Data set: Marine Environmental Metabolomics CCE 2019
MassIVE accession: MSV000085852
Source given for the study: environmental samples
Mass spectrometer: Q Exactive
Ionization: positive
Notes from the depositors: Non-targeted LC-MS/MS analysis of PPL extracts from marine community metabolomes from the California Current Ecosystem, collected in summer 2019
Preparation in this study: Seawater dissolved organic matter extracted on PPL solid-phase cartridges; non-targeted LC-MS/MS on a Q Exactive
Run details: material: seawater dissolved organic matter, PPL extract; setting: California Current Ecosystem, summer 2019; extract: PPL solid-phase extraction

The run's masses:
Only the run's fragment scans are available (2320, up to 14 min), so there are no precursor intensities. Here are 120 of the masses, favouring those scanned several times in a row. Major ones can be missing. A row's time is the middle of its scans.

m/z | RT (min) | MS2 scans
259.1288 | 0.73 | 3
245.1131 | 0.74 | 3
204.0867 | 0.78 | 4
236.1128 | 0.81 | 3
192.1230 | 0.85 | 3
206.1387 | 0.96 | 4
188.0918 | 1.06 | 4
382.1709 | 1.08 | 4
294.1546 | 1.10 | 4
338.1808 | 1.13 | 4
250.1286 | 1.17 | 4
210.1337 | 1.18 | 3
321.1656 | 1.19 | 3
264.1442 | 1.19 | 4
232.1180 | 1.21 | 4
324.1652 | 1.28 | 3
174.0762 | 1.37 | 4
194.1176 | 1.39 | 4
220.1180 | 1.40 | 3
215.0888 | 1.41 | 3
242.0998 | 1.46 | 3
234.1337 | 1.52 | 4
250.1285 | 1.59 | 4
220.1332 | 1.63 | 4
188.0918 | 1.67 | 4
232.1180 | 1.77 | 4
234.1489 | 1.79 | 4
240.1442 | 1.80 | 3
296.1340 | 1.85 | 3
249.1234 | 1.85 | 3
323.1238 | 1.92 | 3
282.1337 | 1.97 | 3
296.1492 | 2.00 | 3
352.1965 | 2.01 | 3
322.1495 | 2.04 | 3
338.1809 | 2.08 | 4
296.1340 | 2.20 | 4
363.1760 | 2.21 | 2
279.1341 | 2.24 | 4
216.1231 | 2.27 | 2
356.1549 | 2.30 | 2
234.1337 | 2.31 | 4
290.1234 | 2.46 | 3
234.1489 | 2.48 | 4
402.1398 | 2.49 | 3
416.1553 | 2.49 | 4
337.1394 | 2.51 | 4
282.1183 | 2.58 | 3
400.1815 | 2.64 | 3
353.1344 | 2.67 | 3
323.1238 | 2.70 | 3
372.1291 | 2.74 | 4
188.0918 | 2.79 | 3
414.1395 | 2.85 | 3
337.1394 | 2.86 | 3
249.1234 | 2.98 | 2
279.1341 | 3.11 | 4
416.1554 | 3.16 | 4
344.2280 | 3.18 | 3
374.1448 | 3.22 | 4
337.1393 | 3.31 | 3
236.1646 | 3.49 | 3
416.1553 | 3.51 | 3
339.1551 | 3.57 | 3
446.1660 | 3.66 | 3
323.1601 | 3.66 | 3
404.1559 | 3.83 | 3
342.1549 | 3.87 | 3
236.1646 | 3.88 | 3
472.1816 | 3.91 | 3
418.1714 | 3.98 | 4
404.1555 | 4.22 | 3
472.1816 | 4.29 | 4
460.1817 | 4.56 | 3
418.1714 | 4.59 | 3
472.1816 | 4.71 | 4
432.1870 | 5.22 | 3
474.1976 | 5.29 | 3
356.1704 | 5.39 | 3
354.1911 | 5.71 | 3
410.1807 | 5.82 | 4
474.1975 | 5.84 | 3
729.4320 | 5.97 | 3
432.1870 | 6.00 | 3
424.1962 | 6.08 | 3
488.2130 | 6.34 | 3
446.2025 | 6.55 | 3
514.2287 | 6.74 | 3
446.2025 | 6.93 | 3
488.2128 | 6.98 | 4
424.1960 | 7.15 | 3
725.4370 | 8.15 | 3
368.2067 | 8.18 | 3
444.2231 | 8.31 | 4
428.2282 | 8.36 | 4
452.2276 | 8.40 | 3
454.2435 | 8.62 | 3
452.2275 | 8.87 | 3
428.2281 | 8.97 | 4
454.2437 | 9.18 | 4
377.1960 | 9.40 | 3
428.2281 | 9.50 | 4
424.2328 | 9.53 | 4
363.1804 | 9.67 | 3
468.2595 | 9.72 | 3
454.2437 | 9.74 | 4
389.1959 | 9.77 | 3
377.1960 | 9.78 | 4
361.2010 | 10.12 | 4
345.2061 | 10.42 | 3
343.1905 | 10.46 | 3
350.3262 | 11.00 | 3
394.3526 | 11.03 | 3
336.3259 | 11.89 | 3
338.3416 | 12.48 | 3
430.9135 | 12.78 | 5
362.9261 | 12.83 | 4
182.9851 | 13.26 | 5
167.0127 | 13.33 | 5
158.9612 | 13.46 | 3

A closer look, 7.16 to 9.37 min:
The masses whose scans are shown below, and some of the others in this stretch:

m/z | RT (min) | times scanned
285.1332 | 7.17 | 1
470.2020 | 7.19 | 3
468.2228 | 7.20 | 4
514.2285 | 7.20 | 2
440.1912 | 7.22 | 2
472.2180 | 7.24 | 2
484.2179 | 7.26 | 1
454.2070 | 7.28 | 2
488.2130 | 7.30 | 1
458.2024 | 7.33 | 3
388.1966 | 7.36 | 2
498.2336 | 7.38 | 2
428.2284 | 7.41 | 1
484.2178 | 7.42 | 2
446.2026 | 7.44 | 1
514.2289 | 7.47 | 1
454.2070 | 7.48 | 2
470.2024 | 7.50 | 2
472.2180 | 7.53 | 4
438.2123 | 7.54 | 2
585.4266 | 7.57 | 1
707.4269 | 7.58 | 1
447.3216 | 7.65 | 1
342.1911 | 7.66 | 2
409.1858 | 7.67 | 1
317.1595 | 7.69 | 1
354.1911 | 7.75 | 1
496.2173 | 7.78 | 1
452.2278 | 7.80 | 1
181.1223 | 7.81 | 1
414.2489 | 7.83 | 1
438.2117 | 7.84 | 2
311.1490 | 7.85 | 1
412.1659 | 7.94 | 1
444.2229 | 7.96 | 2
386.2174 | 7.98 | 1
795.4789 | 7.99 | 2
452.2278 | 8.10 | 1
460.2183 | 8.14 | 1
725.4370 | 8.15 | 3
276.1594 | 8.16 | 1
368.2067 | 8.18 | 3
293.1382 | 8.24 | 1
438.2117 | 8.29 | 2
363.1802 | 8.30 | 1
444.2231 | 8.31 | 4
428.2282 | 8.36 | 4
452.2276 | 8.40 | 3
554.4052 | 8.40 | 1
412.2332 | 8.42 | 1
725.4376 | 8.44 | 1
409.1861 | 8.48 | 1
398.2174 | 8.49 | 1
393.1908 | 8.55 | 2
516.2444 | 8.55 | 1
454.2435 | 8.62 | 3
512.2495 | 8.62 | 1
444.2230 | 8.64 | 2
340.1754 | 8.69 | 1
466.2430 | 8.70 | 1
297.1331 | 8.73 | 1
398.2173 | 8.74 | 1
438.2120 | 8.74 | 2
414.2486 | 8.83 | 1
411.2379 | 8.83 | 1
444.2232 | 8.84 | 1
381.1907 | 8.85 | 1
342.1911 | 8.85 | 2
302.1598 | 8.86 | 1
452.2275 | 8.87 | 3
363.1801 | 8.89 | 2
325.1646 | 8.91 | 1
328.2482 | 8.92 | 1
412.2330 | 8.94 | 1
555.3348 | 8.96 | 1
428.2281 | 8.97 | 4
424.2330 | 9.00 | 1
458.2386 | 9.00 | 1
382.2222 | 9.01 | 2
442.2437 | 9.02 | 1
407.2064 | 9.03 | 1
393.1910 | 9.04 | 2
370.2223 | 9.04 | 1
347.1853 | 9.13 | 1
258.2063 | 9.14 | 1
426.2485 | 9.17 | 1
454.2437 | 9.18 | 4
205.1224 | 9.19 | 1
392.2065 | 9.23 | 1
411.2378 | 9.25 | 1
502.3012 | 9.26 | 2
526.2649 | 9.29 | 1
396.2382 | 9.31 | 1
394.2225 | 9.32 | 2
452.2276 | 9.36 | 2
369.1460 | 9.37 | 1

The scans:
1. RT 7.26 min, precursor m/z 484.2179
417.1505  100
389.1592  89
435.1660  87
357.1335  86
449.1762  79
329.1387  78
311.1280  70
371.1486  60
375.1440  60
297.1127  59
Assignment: C23H34NO10+; most likely C23H30O10 as [M+NH4]+. No structure assigned.

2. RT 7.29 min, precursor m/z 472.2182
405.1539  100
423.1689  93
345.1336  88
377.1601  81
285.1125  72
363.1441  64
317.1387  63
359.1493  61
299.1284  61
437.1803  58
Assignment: C22H34NO10+; most likely C22H30O10 as [M+NH4]+. No structure assigned.

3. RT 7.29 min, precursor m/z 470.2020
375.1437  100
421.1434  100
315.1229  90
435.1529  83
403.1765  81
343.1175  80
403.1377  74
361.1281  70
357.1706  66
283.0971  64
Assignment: C22H32NO10+; most likely C22H28O10 as [M+NH4]+. No structure assigned.
Fragment ions:
343.1175 = C19H19O6+
357.1706 = C21H25O5+
361.1281 = C19H21O7+
375.1437 = C20H23O7+

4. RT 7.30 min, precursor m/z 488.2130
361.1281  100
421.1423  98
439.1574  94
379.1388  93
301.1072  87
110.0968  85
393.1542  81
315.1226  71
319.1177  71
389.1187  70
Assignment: Tentative composition C22H34NO11+.

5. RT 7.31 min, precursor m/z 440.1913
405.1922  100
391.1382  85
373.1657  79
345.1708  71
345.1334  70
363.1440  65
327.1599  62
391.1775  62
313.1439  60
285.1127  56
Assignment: C21H30NO9+; most likely C21H26O9 as [M+NH4]+. No structure assigned.
Fragment ions:
313.1439 = C19H21O4+
327.1599 = C20H23O4+
345.1334 = C19H21O6+
345.1708 = C20H25O5+ loss of CH5NO4
363.1440 = C19H23O7+ loss of C2H7NO2

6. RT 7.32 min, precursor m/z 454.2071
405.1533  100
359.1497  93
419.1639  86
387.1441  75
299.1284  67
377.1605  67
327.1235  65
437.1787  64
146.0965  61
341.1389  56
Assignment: Ion formula C22H32NO9+; adduct and structure open.
Fragment ions:
327.1235 = C19H19O5+
341.1389 = C20H21O5+
359.1497 = C20H23O6+
377.1605 = C20H25O7+ loss of C2H7NO2
387.1441 = C21H23O7+

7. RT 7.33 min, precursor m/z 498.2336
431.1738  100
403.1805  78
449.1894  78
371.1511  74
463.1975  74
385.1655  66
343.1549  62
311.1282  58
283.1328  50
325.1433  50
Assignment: C24H36NO10+; most likely C24H32O10 as [M+NH4]+. No structure assigned.

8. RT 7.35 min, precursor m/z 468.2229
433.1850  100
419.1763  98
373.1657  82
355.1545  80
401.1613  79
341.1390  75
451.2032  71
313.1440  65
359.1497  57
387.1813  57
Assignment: C23H34NO9+; most likely C23H30O9 as [M+NH4]+. No structure assigned.

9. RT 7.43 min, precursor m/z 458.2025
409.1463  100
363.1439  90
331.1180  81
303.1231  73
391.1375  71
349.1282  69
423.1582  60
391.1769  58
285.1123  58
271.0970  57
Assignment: C21H32NO10+; most likely C21H28O10 as [M+NH4]+. No structure assigned.
Fragment ions:
331.1180 = C18H19O6+
349.1282 = C18H21O7+
363.1439 = C19H23O7+

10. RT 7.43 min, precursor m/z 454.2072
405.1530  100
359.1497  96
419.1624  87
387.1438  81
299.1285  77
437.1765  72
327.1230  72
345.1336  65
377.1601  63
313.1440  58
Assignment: C22H32NO9+; most likely C22H28O9 as [M+NH4]+. No structure assigned.
Fragment ions:
313.1440 = C19H21O4+
327.1230 = C19H19O5+
345.1336 = C19H21O6+
359.1497 = C20H23O6+
377.1601 = C20H25O7+ loss of C2H7NO2
387.1438 = C21H23O7+

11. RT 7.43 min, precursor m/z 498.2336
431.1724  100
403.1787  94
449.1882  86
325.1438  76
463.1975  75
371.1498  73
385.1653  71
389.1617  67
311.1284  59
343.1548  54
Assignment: Tentative composition C24H36NO10+.
Fragment ions:
371.1498 = C21H23O6+
385.1653 = C22H25O6+
389.1617 = C21H25O7+
431.1724 = C23H27O8+
463.1975 = C24H31O9+ loss of H2O + NH3

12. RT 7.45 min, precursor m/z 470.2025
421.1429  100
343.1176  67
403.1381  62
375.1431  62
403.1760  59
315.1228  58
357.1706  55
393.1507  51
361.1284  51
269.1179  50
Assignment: C22H32NO10+; most likely C22H28O10 as [M+NH4]+. No structure assigned.
Fragment ions:
343.1176 = C19H19O6+
357.1706 = C21H25O5+
361.1284 = C19H21O7+

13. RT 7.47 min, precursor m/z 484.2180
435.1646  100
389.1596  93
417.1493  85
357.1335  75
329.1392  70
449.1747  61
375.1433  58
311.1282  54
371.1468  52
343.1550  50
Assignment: C23H34NO10+; most likely C23H30O10 as [M+NH4]+. No structure assigned.

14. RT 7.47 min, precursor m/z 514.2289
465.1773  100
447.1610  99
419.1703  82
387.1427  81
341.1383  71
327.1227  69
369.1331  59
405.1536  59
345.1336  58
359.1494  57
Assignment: Tentative composition C24H36NO11+.

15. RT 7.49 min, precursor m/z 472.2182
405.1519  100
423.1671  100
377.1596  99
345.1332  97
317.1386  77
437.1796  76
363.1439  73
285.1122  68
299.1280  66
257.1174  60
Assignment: Ion formula C22H34NO10+; adduct and structure open.
Fragment ions:
257.1174 = C16H17O3+
345.1332 = C19H21O6+
363.1439 = C19H23O7+
377.1596 = C20H25O7+
423.1671 = C21H27O9+

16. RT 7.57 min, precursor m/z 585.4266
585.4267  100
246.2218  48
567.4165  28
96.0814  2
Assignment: Ion formula C35H57N2O5+; adduct and structure open.
Fragment ions:
96.0814 = C6H10N+
246.2218 = C17H28N+
567.4165 = C35H55N2O4+ loss of H2O
585.4267 = C35H57N2O5+ precursor

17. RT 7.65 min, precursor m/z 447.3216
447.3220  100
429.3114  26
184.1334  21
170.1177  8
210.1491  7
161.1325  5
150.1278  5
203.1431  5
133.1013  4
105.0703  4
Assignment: Ion formula C26H43N2O4+; adduct and structure open.
Fragment ions:
105.0703 = C8H9+
133.1013 = C10H13+
150.1278 = C10H16N+
161.1325 = C12H17+
170.1177 = C9H16NO2+
184.1334 = C10H18NO2+
203.1431 = C14H19O+
210.1491 = C12H20NO2+
429.3114 = C26H41N2O3+ loss of H2O
447.3220 = C26H43N2O4+ precursor

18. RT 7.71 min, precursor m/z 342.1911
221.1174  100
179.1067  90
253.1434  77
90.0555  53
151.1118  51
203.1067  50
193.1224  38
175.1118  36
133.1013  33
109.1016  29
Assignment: Ion formula C17H28NO6+; adduct and structure open.
Fragment ions:
90.0555 = C3H8NO2+
109.1016 = C8H13+
133.1013 = C10H13+
151.1118 = C10H15O+ loss of C7H13NO5
175.1118 = C12H15O+ loss of C5H13NO5
179.1067 = C11H15O2+ loss of C6H13NO4
193.1224 = C12H17O2+ loss of C5H11NO4
221.1174 = C13H17O3+ loss of C4H11NO3
253.1434 = C14H21O4+ loss of C3H7NO2

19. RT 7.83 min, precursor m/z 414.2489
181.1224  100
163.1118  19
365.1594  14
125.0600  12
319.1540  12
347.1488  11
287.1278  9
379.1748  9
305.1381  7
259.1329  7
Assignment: C21H36NO7+; most likely C21H32O7 as [M+NH4]+. No structure assigned.
Fragment ions:
125.0600 = C7H9O2+
163.1118 = C11H15O+
181.1224 = C11H17O2+
319.1540 = C18H23O5+

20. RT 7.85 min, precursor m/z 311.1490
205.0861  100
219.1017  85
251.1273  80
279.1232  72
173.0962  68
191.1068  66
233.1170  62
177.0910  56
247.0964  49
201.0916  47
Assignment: C16H23O6+; most likely C16H22O6 as [M+H]+. No structure assigned.
Possible structures for C16H22O6 [M+H]+ (probability):
COC(=O)CCc1oc(CCCC(C)=O)c(C)c1C(=O)OC 0.15
trimethyl 6,7-dimethylidenecyclooctane-1,1,4-tricarboxylate, C=C1CC(C(=O)OC)CCC(C(=O)OC)(C(=O)OC)CC1=C 0.03
not listed 0.82
Fragment ions:
173.0962 = C12H13O+ loss of C4H10O5
177.0910 = C11H13O2+ loss of C5H10O4
191.1068 = C12H15O2+ loss of C4H8O4
201.0916 = C13H13O2+
205.0861 = C12H13O3+ loss of C4H10O3
219.1017 = C13H15O3+ loss of C3H8O3
233.1170 = C14H17O3+ loss of C2H6O3
247.0964 = C14H15O4+
279.1232 = C15H19O5+ loss of CH4O

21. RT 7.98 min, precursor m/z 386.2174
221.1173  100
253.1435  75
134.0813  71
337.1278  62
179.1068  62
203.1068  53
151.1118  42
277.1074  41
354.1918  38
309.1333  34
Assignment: Tentative composition C19H32NO7+.
Fragment ions:
134.0813 = C5H12NO3+
151.1118 = C10H15O+
179.1068 = C11H15O2+
203.1068 = C13H15O2+
221.1173 = C13H17O3+ loss of C6H15NO4
253.1435 = C14H21O4+ loss of C5H11NO3
309.1333 = C16H21O6+
354.1918 = C18H28NO6+ loss of CH4O

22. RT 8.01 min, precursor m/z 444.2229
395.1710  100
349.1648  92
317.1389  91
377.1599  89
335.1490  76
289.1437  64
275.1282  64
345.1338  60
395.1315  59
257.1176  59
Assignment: C21H34NO9+; most likely C21H30O9 as [M+NH4]+. No structure assigned.
Fragment ions:
317.1389 = C18H21O5+
335.1490 = C18H23O6+
345.1338 = C19H21O6+
349.1648 = C19H25O6+
377.1599 = C20H25O7+
395.1710 = C20H27O8+

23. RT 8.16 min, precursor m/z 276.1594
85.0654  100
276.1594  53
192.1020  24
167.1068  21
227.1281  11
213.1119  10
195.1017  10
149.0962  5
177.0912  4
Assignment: Ion formula C16H22NO3+; adduct and structure open.
Fragment ions:
85.0654 = C5H9O+ loss of C11H13NO2
149.0962 = C10H13O+ loss of C6H9NO2
167.1068 = C10H15O2+ loss of C6H7NO
177.0912 = C11H13O2+ loss of C5H9NO
192.1020 = C11H14NO2+ loss of C5H8O
195.1017 = C11H15O3+ loss of C5H7N
276.1594 = C16H22NO3+ precursor

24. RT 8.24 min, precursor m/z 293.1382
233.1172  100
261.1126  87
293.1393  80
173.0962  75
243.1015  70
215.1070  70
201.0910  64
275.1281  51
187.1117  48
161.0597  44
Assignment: Ion formula C16H21O5+; adduct and structure open.
Fragment ions:
161.0597 = C10H9O2+ loss of C6H12O3
173.0962 = C12H13O+ loss of C4H8O4
187.1117 = C13H15O+ loss of C3H6O4
201.0910 = C13H13O2+ loss of C3H8O3
215.1070 = C14H15O2+ loss of C2H6O3
233.1172 = C14H17O3+ loss of C2H4O2
243.1015 = C15H15O3+
261.1126 = C15H17O4+ loss of CH4O
275.1281 = C16H19O4+ loss of H2O
293.1393 = C16H21O5+ precursor

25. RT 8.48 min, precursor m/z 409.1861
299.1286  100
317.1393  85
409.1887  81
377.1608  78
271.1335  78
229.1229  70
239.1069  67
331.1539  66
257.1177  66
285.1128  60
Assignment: C21H29O8+; most likely C21H28O8 as [M+H]+. No structure assigned.
Fragment ions:
229.1229 = C15H17O2+ loss of C6H12O6
257.1177 = C16H17O3+ loss of C5H12O5
271.1335 = C17H19O3+ loss of C4H10O5
299.1286 = C18H19O4+
317.1393 = C18H21O5+ loss of C3H8O3
331.1539 = C19H23O5+ loss of C2H6O3
377.1608 = C20H25O7+ loss of CH4O
409.1887 = C21H29O8+ precursor

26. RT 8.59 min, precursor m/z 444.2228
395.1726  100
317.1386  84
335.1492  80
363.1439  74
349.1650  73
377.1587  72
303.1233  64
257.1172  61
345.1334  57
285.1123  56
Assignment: C21H34NO9+; most likely C21H30O9 as [M+NH4]+. No structure assigned.
Fragment ions:
317.1386 = C18H21O5+
335.1492 = C18H23O6+
345.1334 = C19H21O6+
349.1650 = C19H25O6+
363.1439 = C19H23O7+
395.1726 = C20H27O8+

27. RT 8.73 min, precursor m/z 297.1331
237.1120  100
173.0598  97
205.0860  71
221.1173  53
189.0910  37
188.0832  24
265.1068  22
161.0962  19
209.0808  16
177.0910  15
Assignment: C15H21O6+; most likely C15H20O6 as [M+H]+. No structure assigned.
Fragment ions:
161.0962 = C11H13O+ loss of C4H8O5
177.0910 = C11H13O2+ loss of C4H8O4
188.0832 = C12H12O2+•
189.0910 = C12H13O2+ loss of C3H8O4
205.0860 = C12H13O3+ loss of C3H8O3
209.0808 = C11H13O4+ loss of C4H8O2
221.1173 = C13H17O3+ loss of C2H4O3
237.1120 = C13H17O4+ loss of C2H4O2

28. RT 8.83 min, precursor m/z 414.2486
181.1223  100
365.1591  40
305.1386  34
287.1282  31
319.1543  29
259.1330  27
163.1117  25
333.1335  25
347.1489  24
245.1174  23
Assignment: C21H36NO7+; most likely C21H32O7 as [M+NH4]+. No structure assigned.
Fragment ions:
163.1117 = C11H15O+
181.1223 = C11H17O2+
319.1543 = C18H23O5+

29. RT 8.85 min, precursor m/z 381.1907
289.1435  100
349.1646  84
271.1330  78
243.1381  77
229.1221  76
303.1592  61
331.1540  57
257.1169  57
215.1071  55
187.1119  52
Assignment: C20H29O7+; most likely C20H28O7 as [M+H]+. No structure assigned.
Fragment ions:
187.1119 = C13H15O+ loss of C7H14O6
215.1071 = C14H15O2+ loss of C6H14O5
229.1221 = C15H17O2+ loss of C5H12O5
243.1381 = C16H19O2+ loss of C4H10O5
271.1330 = C17H19O3+
289.1435 = C17H21O4+ loss of C3H8O3
303.1592 = C18H23O4+ loss of C2H6O3
331.1540 = C19H23O5+
349.1646 = C19H25O6+ loss of CH4O

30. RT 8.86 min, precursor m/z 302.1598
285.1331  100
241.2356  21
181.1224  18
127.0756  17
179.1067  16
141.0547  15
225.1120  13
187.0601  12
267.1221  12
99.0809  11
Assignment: C14H24NO6+; most likely C14H20O6 as [M+NH4]+. No structure assigned.
Fragment ions:
99.0809 = C6H11O+
127.0756 = C7H11O2+ loss of C7H13NO4
141.0547 = C7H9O3+ loss of C7H15NO3
179.1067 = C11H15O2+ loss of C3H9NO4
181.1224 = C11H17O2+ loss of C3H7NO4
187.0601 = C8H11O5+ loss of C6H13NO
225.1120 = C12H17O4+ loss of C2H7NO2
285.1331 = C14H21O6+ loss of NH3

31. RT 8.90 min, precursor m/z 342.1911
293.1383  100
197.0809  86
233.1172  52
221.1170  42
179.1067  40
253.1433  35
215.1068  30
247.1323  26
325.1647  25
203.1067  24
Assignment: Ion formula C17H28NO6+; adduct and structure open.
Fragment ions:
179.1067 = C11H15O2+ loss of C6H13NO4
197.0809 = C10H13O4+ loss of C7H15NO2
215.1068 = C14H15O2+
221.1170 = C13H17O3+ loss of C4H11NO3
233.1172 = C14H17O3+
253.1433 = C14H21O4+ loss of C3H7NO2
293.1383 = C16H21O5+
325.1647 = C17H25O6+ loss of NH3

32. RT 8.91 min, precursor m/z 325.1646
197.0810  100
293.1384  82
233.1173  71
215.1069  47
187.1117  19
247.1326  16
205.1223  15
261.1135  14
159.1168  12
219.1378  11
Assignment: C17H25O6+; most likely C17H24O6 as [M+H]+. No structure assigned.
Fragment ions:
159.1168 = C12H15+ loss of C5H10O6
187.1117 = C13H15O+ loss of C4H10O5
197.0810 = C10H13O4+ loss of C7H12O2
205.1223 = C13H17O2+ loss of C4H8O4
215.1069 = C14H15O2+
219.1378 = C14H19O2+ loss of C3H6O4
233.1173 = C14H17O3+ loss of C3H8O3
261.1135 = C15H17O4+
293.1384 = C16H21O5+ loss of CH4O

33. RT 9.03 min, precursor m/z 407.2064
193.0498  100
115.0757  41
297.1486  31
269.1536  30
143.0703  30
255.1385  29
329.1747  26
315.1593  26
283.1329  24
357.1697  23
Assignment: Ion formula C22H31O7+; adduct and structure open.
Fragment ions:
115.0757 = C6H11O2+
143.0703 = C7H11O3+
193.0498 = C10H9O4+
255.1385 = C17H19O2+ loss of C5H12O5
269.1536 = C18H21O2+ loss of C4H10O5
297.1486 = C19H21O3+
315.1593 = C19H23O4+ loss of C3H8O3
329.1747 = C20H25O4+ loss of C2H6O3
357.1697 = C21H25O5+

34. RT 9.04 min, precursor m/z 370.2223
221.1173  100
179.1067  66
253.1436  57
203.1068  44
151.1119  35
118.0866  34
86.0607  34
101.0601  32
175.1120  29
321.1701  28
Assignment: Ion formula C19H32NO6+; adduct and structure open.
Fragment ions:
101.0601 = C5H9O2+
151.1119 = C10H15O+
175.1120 = C12H15O+ loss of C7H17NO5
179.1067 = C11H15O2+ loss of C8H17NO4
203.1068 = C13H15O2+
221.1173 = C13H17O3+ loss of C6H15NO3
253.1436 = C14H21O4+ loss of C5H11NO2
321.1701 = C18H25O5+

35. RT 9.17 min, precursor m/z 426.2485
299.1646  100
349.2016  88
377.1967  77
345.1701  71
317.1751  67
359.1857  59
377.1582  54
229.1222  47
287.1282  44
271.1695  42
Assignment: C22H36NO7+; most likely C22H32O7 as [M+NH4]+. No structure assigned.
Fragment ions:
229.1222 = C15H17O2+
299.1646 = C19H23O3+
317.1751 = C19H25O4+
345.1701 = C20H25O5+
349.2016 = C20H29O5+ loss of C2H7NO2
359.1857 = C21H27O5+
377.1967 = C21H29O6+

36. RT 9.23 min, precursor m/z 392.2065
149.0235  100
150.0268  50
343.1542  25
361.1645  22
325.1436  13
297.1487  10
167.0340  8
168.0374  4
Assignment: C21H30NO6+; most likely C21H26O6 as [M+NH4]+. No structure assigned.
Fragment ions:
149.0235 = C8H5O3+
167.0340 = C8H7O4+
297.1487 = C19H21O3+
325.1436 = C20H21O4+
343.1542 = C20H23O5+
361.1645 = C20H25O6+ loss of CH5N

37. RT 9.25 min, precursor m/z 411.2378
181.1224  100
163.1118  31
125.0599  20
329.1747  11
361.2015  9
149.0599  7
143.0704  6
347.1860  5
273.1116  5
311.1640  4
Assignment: C22H35O7+; most likely C22H34O7 as [M+H]+. No structure assigned.
Fragment ions:
125.0599 = C7H9O2+
143.0704 = C7H11O3+
149.0599 = C9H9O2+
163.1118 = C11H15O+
181.1224 = C11H17O2+
329.1747 = C20H25O4+
347.1860 = C20H27O5+
361.2015 = C21H29O5+

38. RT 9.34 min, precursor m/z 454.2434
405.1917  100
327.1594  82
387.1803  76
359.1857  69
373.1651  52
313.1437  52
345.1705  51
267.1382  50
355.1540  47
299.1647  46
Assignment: C23H36NO8+; most likely C23H32O8 as [M+NH4]+. No structure assigned.
Fragment ions:
327.1594 = C20H23O4+
345.1705 = C20H25O5+
355.1540 = C21H23O5+
359.1857 = C21H27O5+
373.1651 = C21H25O6+
387.1803 = C22H27O6+
405.1917 = C22H29O7+

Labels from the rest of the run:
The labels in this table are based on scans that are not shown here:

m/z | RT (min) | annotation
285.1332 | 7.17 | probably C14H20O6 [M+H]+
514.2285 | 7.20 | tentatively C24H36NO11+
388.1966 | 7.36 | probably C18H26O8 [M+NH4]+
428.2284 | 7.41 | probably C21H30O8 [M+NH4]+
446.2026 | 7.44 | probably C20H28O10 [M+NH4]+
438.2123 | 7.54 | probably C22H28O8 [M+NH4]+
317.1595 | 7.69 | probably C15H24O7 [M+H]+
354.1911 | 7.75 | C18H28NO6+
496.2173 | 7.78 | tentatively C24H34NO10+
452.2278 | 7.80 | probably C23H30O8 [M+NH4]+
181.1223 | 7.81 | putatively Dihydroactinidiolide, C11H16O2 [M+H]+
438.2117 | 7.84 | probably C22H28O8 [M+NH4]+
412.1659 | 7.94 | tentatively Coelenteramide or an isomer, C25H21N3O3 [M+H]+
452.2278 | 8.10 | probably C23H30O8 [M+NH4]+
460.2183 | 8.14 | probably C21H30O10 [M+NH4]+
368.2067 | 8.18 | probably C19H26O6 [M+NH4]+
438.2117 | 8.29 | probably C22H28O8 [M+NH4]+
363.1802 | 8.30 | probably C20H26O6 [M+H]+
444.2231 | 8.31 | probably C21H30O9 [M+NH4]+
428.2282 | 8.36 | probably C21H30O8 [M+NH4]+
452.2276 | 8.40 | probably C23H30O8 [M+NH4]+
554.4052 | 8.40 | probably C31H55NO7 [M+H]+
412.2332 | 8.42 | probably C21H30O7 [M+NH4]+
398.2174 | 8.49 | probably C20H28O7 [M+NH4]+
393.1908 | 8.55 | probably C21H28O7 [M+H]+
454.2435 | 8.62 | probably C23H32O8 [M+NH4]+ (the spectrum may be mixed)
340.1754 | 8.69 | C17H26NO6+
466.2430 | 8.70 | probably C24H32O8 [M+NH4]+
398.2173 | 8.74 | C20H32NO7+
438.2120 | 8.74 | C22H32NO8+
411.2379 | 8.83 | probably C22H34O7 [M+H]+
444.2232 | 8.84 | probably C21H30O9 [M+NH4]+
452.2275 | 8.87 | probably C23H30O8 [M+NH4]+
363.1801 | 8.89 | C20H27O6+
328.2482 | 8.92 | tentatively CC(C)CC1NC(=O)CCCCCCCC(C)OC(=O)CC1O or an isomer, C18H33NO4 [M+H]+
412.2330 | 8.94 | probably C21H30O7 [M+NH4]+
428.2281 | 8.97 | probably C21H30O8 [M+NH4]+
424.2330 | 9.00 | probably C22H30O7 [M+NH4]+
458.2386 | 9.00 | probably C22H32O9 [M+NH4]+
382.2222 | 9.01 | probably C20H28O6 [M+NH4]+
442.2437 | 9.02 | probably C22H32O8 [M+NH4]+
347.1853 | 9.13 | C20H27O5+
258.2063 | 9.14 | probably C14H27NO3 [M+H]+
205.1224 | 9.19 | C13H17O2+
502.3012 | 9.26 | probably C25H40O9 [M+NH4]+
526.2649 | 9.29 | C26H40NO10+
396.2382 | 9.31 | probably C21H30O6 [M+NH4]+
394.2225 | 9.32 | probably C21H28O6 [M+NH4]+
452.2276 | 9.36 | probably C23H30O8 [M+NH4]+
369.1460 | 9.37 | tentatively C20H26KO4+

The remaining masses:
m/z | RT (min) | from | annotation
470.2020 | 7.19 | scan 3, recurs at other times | probably C22H28O10 [M+NH4]+ (perhaps background, or a peak's tail)
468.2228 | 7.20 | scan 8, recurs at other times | probably C23H30O9 [M+NH4]+ (perhaps background, or a peak's tail)
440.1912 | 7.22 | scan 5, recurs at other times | probably C21H26O9 [M+NH4]+ (perhaps background, or a peak's tail)
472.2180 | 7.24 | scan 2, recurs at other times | probably C22H30O10 [M+NH4]+ (perhaps background, or a peak's tail)
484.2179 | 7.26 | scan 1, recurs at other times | probably C23H30O10 [M+NH4]+ (perhaps background, or a peak's tail)
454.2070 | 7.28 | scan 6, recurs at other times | C22H32NO9+ (perhaps background, or a peak's tail)
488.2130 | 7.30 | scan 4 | tentatively C22H34NO11+
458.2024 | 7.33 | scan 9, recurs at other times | probably C21H28O10 [M+NH4]+ (perhaps background, or a peak's tail)
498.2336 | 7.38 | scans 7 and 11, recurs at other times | probably C24H32O10 [M+NH4]+ (perhaps background, or a peak's tail)
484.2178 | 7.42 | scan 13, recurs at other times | probably C23H30O10 [M+NH4]+ (perhaps background, or a peak's tail)
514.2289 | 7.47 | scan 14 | tentatively C24H36NO11+
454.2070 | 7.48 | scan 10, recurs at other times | probably C22H28O9 [M+NH4]+ (perhaps background, or a peak's tail)
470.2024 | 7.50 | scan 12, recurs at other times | probably C22H28O10 [M+NH4]+ (perhaps background, or a peak's tail)
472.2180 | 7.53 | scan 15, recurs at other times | C22H34NO10+ (perhaps background, or a peak's tail)
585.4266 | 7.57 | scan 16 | C35H57N2O5+
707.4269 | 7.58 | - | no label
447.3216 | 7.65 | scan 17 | C26H43N2O4+
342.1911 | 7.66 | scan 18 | C17H28NO6+
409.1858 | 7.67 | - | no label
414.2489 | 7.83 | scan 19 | probably C21H32O7 [M+NH4]+
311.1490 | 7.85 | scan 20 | probably C16H22O6 [M+H]+
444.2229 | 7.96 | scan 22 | probably C21H30O9 [M+NH4]+
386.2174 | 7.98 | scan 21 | tentatively C19H32NO7+
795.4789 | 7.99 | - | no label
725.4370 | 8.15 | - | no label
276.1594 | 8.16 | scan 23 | C16H22NO3+
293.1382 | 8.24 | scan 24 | C16H21O5+
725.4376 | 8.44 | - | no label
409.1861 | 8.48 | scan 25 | probably C21H28O8 [M+H]+
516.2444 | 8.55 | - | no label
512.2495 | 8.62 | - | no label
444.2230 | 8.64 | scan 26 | probably C21H30O9 [M+NH4]+
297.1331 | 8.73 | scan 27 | probably C15H20O6 [M+H]+
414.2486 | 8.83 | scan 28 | probably C21H32O7 [M+NH4]+
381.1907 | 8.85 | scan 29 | probably C20H28O7 [M+H]+
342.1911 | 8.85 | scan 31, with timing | probably [M+NH4]+ of the molecule that gives 325.1646 (C17H24O6)
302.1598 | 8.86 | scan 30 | probably C14H20O6 [M+NH4]+
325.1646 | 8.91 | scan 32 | probably C17H24O6 [M+H]+
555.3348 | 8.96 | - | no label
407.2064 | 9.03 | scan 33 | C22H31O7+
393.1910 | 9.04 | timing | probably [M+H-H2O]+ of the molecule that gives 428.2281 (C21H30O8)
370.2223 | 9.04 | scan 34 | C19H32NO6+
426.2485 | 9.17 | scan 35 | probably C22H32O7 [M+NH4]+
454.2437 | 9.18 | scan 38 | probably C23H32O8 [M+NH4]+
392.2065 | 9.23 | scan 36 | probably C21H26O6 [M+NH4]+
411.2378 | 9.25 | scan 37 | probably C22H34O7 [M+H]+

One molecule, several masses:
- At 8.91 min, 2 masses probably come from one molecule, C17H24O6: 325.1646 [M+H]+ and 342.1911 [M+NH4]+.
- At 8.97 min, 2 masses probably come from one molecule, C21H30O8: 428.2281 [M+NH4]+ and 393.1910 [M+H-H2O]+.